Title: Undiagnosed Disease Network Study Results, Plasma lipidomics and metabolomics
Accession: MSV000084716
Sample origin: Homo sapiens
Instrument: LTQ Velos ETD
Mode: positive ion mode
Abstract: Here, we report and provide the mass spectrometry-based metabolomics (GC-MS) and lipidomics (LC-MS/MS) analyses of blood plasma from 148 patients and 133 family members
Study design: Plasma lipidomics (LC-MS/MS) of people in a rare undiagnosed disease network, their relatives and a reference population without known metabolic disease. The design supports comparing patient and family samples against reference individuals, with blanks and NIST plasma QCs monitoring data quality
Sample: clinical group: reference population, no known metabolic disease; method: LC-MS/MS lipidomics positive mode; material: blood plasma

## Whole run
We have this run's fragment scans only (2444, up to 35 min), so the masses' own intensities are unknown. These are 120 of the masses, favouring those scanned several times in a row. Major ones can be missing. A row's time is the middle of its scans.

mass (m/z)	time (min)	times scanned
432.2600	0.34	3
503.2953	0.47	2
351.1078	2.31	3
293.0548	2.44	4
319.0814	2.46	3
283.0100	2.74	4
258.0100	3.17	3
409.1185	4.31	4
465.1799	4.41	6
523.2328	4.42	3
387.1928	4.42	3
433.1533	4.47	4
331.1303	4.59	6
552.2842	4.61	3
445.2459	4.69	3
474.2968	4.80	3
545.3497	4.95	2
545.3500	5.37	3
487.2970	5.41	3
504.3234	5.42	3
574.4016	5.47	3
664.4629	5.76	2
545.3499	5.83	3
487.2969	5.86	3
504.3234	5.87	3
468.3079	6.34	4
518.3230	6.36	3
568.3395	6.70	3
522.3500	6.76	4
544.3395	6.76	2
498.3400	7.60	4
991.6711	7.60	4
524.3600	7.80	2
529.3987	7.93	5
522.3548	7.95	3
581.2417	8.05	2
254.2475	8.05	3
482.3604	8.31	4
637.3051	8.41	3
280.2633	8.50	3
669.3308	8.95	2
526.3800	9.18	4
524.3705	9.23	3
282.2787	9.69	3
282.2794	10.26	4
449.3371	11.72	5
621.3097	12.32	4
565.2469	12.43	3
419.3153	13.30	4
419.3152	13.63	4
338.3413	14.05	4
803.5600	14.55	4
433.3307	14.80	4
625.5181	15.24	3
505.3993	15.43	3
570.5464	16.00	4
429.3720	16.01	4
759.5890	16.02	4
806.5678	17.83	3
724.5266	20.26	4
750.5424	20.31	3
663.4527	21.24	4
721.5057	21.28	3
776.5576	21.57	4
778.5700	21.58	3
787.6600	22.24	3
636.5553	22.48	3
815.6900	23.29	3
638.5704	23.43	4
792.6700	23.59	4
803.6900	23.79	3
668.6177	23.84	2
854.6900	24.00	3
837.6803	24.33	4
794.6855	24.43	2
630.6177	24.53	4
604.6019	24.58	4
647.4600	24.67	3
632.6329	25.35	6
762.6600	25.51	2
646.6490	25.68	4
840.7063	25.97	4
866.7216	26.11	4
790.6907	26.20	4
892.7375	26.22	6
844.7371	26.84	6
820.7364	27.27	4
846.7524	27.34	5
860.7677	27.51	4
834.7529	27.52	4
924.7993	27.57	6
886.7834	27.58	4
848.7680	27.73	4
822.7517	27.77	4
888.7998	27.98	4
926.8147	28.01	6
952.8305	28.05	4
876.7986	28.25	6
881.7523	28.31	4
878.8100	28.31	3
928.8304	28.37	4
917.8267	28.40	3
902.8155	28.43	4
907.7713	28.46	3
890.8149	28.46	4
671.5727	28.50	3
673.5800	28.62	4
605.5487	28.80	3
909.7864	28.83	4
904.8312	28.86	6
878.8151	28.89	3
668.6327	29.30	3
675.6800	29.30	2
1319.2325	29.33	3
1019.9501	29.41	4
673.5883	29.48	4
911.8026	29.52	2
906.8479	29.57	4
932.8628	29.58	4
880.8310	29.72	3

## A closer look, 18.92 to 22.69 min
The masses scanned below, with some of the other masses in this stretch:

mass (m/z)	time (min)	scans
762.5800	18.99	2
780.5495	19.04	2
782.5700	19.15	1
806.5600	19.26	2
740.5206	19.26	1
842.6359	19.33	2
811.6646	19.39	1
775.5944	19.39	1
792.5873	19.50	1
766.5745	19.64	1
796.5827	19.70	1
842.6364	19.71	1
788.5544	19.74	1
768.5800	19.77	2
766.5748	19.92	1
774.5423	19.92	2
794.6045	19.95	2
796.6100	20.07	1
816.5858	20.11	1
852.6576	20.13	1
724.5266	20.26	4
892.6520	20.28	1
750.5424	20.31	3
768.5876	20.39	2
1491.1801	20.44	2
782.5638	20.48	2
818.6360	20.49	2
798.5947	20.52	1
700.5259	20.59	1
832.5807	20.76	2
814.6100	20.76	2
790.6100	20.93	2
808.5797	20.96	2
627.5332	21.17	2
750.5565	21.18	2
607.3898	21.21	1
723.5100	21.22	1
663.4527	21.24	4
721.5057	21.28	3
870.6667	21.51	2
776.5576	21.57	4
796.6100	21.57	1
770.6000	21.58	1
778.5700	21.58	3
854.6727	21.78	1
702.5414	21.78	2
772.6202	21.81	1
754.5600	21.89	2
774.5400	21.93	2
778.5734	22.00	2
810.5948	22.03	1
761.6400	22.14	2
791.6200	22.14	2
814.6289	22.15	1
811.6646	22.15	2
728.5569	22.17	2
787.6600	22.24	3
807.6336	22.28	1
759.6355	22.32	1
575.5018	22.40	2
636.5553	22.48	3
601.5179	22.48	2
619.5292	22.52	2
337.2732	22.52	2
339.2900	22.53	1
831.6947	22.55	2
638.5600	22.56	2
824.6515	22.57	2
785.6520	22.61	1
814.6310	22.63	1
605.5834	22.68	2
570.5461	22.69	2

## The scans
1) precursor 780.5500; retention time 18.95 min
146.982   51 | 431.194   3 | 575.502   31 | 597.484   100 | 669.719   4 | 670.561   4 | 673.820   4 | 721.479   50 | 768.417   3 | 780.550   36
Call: C42H80NNaO8P+; most likely C42H80NO8P as [M+Na]+. No structure assigned. Class: Glycerophospholipids.
Fragment ions: 780.550 = C42H80NNaO8P+ precursor; 721.479 = C39H71NaO8P+ loss of C3H9N; 146.982 = C2H5NaO4P+

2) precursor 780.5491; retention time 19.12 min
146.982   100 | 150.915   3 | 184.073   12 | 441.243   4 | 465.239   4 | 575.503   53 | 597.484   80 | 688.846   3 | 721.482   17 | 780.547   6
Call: C42H80NNaO8P+; most likely C42H80NO8P as [M+Na]+. No structure assigned. Class: Glycerophospholipids.
Fragment ions: 780.547 = C42H80NNaO8P+ precursor; 465.239 = C23H39NaO6P+; 146.982 = C2H5NaO4P+

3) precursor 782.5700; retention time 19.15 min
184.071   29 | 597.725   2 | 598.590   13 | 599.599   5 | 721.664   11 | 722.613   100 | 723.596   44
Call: Ion formula probably C44H81NO8P+. A better scan would help confirm this. Much of the strong signal is not assigned to this ion.

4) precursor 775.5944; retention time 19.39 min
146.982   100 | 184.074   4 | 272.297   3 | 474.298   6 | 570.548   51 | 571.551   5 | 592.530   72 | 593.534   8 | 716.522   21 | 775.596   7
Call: Ion formula probably C42H84N2O8P+. Class: Glycerophospholipids. A better scan would help confirm this.
Fragment ions: 775.596 = C42H84N2O8P+ precursor; 716.522 = C39H75NO8P+ loss of C3H9N; 592.530 = C37H70NO4+; 474.298 = C24H45NO6P+; 184.074 = C5H15NO4P+

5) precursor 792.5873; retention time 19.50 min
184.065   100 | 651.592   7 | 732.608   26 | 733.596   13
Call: Ion formula probably C46H83NO7P+.

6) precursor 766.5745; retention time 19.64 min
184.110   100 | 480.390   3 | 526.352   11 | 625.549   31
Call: Ion formula probably C44H81NO7P+. Class: Glycerophospholipids.
Fragment ions: 184.110 = C6H19NO3P+

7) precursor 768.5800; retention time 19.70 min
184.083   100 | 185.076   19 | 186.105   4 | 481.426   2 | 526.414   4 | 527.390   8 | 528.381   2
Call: Ion formula probably C44H81NO7P+. What was isolated is the M+2 isotope of that ion.

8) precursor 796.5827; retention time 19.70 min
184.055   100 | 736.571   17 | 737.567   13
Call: Ion formula probably C45H83NO8P+. A better scan would help confirm this. Much of the strong signal is not assigned to this ion.

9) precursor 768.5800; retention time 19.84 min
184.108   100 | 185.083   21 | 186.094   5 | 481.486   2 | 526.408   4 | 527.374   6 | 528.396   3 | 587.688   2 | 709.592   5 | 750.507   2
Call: Ion formula probably C44H81NO7P+. What was isolated is the M+2 isotope of that ion.

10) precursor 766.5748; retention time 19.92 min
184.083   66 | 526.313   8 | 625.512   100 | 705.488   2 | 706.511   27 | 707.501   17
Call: Ion formula probably C44H81NO7P+. A better scan would help confirm this.
Fragment ions: 707.501 = C41H72O7P+ loss of C3H9N

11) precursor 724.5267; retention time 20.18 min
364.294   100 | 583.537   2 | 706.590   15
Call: Ion formula probably C41H75NO7P+. A better scan would help confirm this.

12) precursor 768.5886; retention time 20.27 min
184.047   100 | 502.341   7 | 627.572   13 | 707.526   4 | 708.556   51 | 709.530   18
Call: Ion formula probably C44H83NO7P+. A better scan would help confirm this. Much of the strong signal is not assigned to this ion.

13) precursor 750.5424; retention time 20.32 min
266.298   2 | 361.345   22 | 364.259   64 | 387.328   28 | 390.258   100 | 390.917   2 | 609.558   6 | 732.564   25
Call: Ion formula probably C43H77NO7P+. A better scan would help confirm this.

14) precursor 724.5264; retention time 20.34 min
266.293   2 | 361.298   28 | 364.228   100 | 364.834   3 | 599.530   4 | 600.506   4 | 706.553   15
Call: C41H75NO7P+; most likely C41H74NO7P as [M+H]+. No structure assigned. A better scan would help confirm this.
Fragment ions: 364.228 = C24H30NO2+; 361.298 = C23H39NO2+•

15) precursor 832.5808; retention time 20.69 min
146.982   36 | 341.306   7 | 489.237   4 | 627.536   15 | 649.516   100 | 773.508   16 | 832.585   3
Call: A weak lead: PC 38:4, C46H84NO8P, [M+Na]+.
Fragment ions: 832.585 = C46H84NNaO8P+ precursor; 773.508 = C43H75NaO8P+ loss of C3H9N; 627.536 = C41H71O4+; 489.237 = C25H39NaO6P+; 146.982 = C2H5NaO4P+

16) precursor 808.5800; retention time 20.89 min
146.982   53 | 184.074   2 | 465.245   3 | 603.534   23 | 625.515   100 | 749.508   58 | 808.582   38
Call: Ion formula probably C44H84NNaO8P+.
Fragment ions: 808.582 = C44H84NNaO8P+ precursor; 749.508 = C41H75NaO8P+ loss of C3H9N; 146.982 = C2H5NaO4P+

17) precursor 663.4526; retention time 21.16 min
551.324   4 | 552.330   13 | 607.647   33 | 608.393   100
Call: The ion is C42H64O4P+. A better scan would help confirm this. Much of the strong signal is not assigned to this ion.

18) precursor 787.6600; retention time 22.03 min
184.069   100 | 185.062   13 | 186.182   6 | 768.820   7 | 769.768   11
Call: Ion formula probably C45H90N2O6P+. What was isolated is the M+2 isotope of that ion.

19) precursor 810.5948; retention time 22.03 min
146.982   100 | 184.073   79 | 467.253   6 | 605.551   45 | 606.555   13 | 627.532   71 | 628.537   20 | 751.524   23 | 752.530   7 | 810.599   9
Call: Ion formula probably C44H86NNaO8P+. A better scan would help confirm this.
Fragment ions: 810.599 = C44H86NNaO8P+ precursor; 751.524 = C41H77NaO8P+ loss of C3H9N; 605.551 = C39H73O4+; 467.253 = C23H41NaO6P+; 146.982 = C2H5NaO4P+

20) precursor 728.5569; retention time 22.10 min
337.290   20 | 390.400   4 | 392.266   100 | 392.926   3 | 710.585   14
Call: Ion formula probably C41H79NO7P+.

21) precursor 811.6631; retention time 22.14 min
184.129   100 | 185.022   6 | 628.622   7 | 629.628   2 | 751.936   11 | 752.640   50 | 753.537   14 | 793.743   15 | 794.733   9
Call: Ion formula probably C47H92N2O6P+. A better scan would help confirm this. Much of the strong signal is not assigned to this ion.

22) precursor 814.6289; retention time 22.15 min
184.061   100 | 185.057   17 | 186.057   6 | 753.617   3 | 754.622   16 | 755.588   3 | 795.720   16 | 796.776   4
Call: Likely the lipid PC 38:2 (C46H88NO8P, [M+H]+). A better scan would help confirm this.
Fragment ions: 185.057 = C5H14O5P+; 184.061 = C8H10NO4+

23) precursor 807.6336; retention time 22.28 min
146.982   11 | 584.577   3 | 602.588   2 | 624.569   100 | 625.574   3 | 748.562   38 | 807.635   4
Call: A weak lead: SM 40:2;O2, C45H89N2O6P, [M+Na]+.
Fragment ions: 807.635 = C45H89N2NaO6P+ precursor; 748.562 = C42H80NNaO6P+ loss of C3H9N; 146.982 = C2H5NaO4P+

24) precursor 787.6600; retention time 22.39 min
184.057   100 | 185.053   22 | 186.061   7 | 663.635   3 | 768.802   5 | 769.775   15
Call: Ion formula probably C45H90N2O6P+. What was isolated is the M+2 isotope of that ion.

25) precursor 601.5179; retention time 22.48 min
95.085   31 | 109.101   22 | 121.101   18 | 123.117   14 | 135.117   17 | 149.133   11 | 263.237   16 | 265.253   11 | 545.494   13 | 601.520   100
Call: Ion formula probably C39H69O4+.
Fragment ions: 601.520 = C39H69O4+ precursor; 545.494 = C36H65O3+ loss of C3H4O; 265.253 = C18H33O+; 263.237 = C18H31O+; 149.133 = C11H17+; 135.117 = C10H15+; 123.117 = C9H15+; 121.101 = C9H13+; 109.101 = C8H13+; 95.085 = C7H11+

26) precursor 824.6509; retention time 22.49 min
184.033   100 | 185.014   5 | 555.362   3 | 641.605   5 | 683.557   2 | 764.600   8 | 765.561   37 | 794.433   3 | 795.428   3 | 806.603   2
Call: The ion is C48H91NO7P+. A better scan would help confirm this. Much of the strong signal is not assigned to this ion.

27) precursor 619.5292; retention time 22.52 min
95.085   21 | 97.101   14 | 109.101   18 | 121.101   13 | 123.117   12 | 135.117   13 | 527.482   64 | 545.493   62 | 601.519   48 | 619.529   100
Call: C39H71O5+; most likely C39H70O5 as [M+H]+. No structure assigned.
Fragment ions: 619.529 = C39H71O5+ precursor; 601.519 = C39H69O4+ loss of H2O; 545.493 = C36H65O3+ loss of C3H6O2; 527.482 = C36H63O2+ loss of C3H8O3; 135.117 = C10H15+; 123.117 = C9H15+; 121.101 = C9H13+; 109.101 = C8H13+; 97.101 = C7H13+; 95.085 = C7H11+

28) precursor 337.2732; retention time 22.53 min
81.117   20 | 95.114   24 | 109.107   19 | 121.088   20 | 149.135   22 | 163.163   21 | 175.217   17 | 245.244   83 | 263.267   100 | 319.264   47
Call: Ion formula probably C21H37O3+.

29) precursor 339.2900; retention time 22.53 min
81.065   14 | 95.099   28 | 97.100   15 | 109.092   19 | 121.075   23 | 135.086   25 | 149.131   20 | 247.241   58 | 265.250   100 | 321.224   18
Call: Low-mass fragments fit 121.075 C7H9N2+.

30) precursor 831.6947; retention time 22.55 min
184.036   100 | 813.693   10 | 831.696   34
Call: Ion formula probably C47H96N2O7P+. This ion alone may not settle the call.
Fragment ions: 831.696 = C47H96N2O7P+ precursor; 184.036 = C4H11NO5P+

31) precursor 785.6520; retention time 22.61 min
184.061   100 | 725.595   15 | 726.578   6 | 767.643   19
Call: Ion formula probably C45H90N2O6P+.

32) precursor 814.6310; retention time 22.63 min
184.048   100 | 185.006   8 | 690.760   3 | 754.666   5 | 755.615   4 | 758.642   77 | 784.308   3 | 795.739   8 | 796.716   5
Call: Ion formula probably C46H89NO8P+. A better scan would help confirm this.

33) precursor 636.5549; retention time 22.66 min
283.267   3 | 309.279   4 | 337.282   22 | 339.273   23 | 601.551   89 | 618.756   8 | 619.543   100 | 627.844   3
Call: Appears at about the same time as scan 27, and the two masses fit one molecule, C39H70O5, as [M+H]+ there and [M+NH4]+ here. The ion is then C39H74NO5+.

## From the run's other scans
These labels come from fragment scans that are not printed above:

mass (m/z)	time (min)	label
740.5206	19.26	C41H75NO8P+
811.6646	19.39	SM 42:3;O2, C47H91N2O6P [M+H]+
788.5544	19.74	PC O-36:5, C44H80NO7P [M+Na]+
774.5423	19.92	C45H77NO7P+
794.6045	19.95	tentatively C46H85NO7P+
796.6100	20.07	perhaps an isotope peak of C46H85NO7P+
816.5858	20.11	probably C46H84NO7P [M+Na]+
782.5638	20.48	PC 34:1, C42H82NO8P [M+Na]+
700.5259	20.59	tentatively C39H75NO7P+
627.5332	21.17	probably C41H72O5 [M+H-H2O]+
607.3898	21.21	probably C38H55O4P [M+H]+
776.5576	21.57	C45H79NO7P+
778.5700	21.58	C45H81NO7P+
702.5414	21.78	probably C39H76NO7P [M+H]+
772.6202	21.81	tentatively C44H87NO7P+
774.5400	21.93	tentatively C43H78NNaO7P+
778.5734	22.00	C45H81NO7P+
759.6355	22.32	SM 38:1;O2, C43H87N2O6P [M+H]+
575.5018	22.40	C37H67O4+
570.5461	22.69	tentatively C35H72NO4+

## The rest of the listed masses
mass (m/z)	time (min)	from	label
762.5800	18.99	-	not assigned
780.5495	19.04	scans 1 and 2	probably C42H80NO8P [M+Na]+
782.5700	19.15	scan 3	tentatively C44H81NO8P+ (the spectrum may be mixed)
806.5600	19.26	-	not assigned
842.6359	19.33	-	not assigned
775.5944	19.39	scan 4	tentatively C42H84N2O8P+
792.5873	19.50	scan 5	tentatively C46H83NO7P+
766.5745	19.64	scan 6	tentatively C44H81NO7P+
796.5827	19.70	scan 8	tentatively C45H83NO8P+ (the spectrum may be mixed)
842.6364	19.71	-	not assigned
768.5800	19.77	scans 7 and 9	perhaps an isotope peak of C44H81NO7P+
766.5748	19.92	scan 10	tentatively C44H81NO7P+
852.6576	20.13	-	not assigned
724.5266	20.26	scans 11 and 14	probably C41H74NO7P [M+H]+
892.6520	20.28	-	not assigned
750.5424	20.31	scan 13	tentatively C43H77NO7P+
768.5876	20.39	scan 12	tentatively C44H83NO7P+ (the spectrum may be mixed)
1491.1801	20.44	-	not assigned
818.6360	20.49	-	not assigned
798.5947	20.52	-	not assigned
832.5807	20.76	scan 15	tentatively PC 38:4, C46H84NO8P [M+Na]+
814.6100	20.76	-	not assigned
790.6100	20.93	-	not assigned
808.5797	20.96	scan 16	tentatively C44H84NNaO8P+
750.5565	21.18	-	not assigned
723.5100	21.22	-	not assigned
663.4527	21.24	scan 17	probably C42H64O4P+ (the spectrum may be mixed)
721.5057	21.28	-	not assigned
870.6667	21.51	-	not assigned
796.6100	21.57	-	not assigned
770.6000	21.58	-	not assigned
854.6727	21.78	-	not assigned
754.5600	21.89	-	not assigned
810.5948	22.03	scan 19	tentatively C44H86NNaO8P+
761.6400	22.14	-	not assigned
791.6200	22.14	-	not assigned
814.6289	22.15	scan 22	likely PC 38:2, C46H88NO8P [M+H]+
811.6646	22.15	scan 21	tentatively C47H92N2O6P+ (the spectrum may be mixed)
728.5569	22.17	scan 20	tentatively C41H79NO7P+
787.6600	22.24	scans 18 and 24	perhaps an isotope peak of C45H90N2O6P+
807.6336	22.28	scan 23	tentatively SM 40:2;O2, C45H89N2O6P [M+Na]+
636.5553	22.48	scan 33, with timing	probably [M+NH4]+ of the molecule that gives 619.5292 (C39H70O5)
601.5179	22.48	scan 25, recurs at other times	tentatively C39H69O4+ (perhaps background, or a peak's tail)
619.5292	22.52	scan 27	probably C39H70O5 [M+H]+
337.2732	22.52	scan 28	tentatively C21H37O3+
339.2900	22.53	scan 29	not assigned
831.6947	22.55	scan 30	tentatively C47H96N2O7P+
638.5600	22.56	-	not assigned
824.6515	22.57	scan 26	probably C48H91NO7P+ (the spectrum may be mixed)
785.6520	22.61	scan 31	tentatively C45H90N2O6P+
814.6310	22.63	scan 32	tentatively C46H89NO8P+
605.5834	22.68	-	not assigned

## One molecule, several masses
- At 22.52 min, 2 masses probably come from one molecule, C39H70O5: 619.5292 [M+H]+ and 636.5553 [M+NH4]+.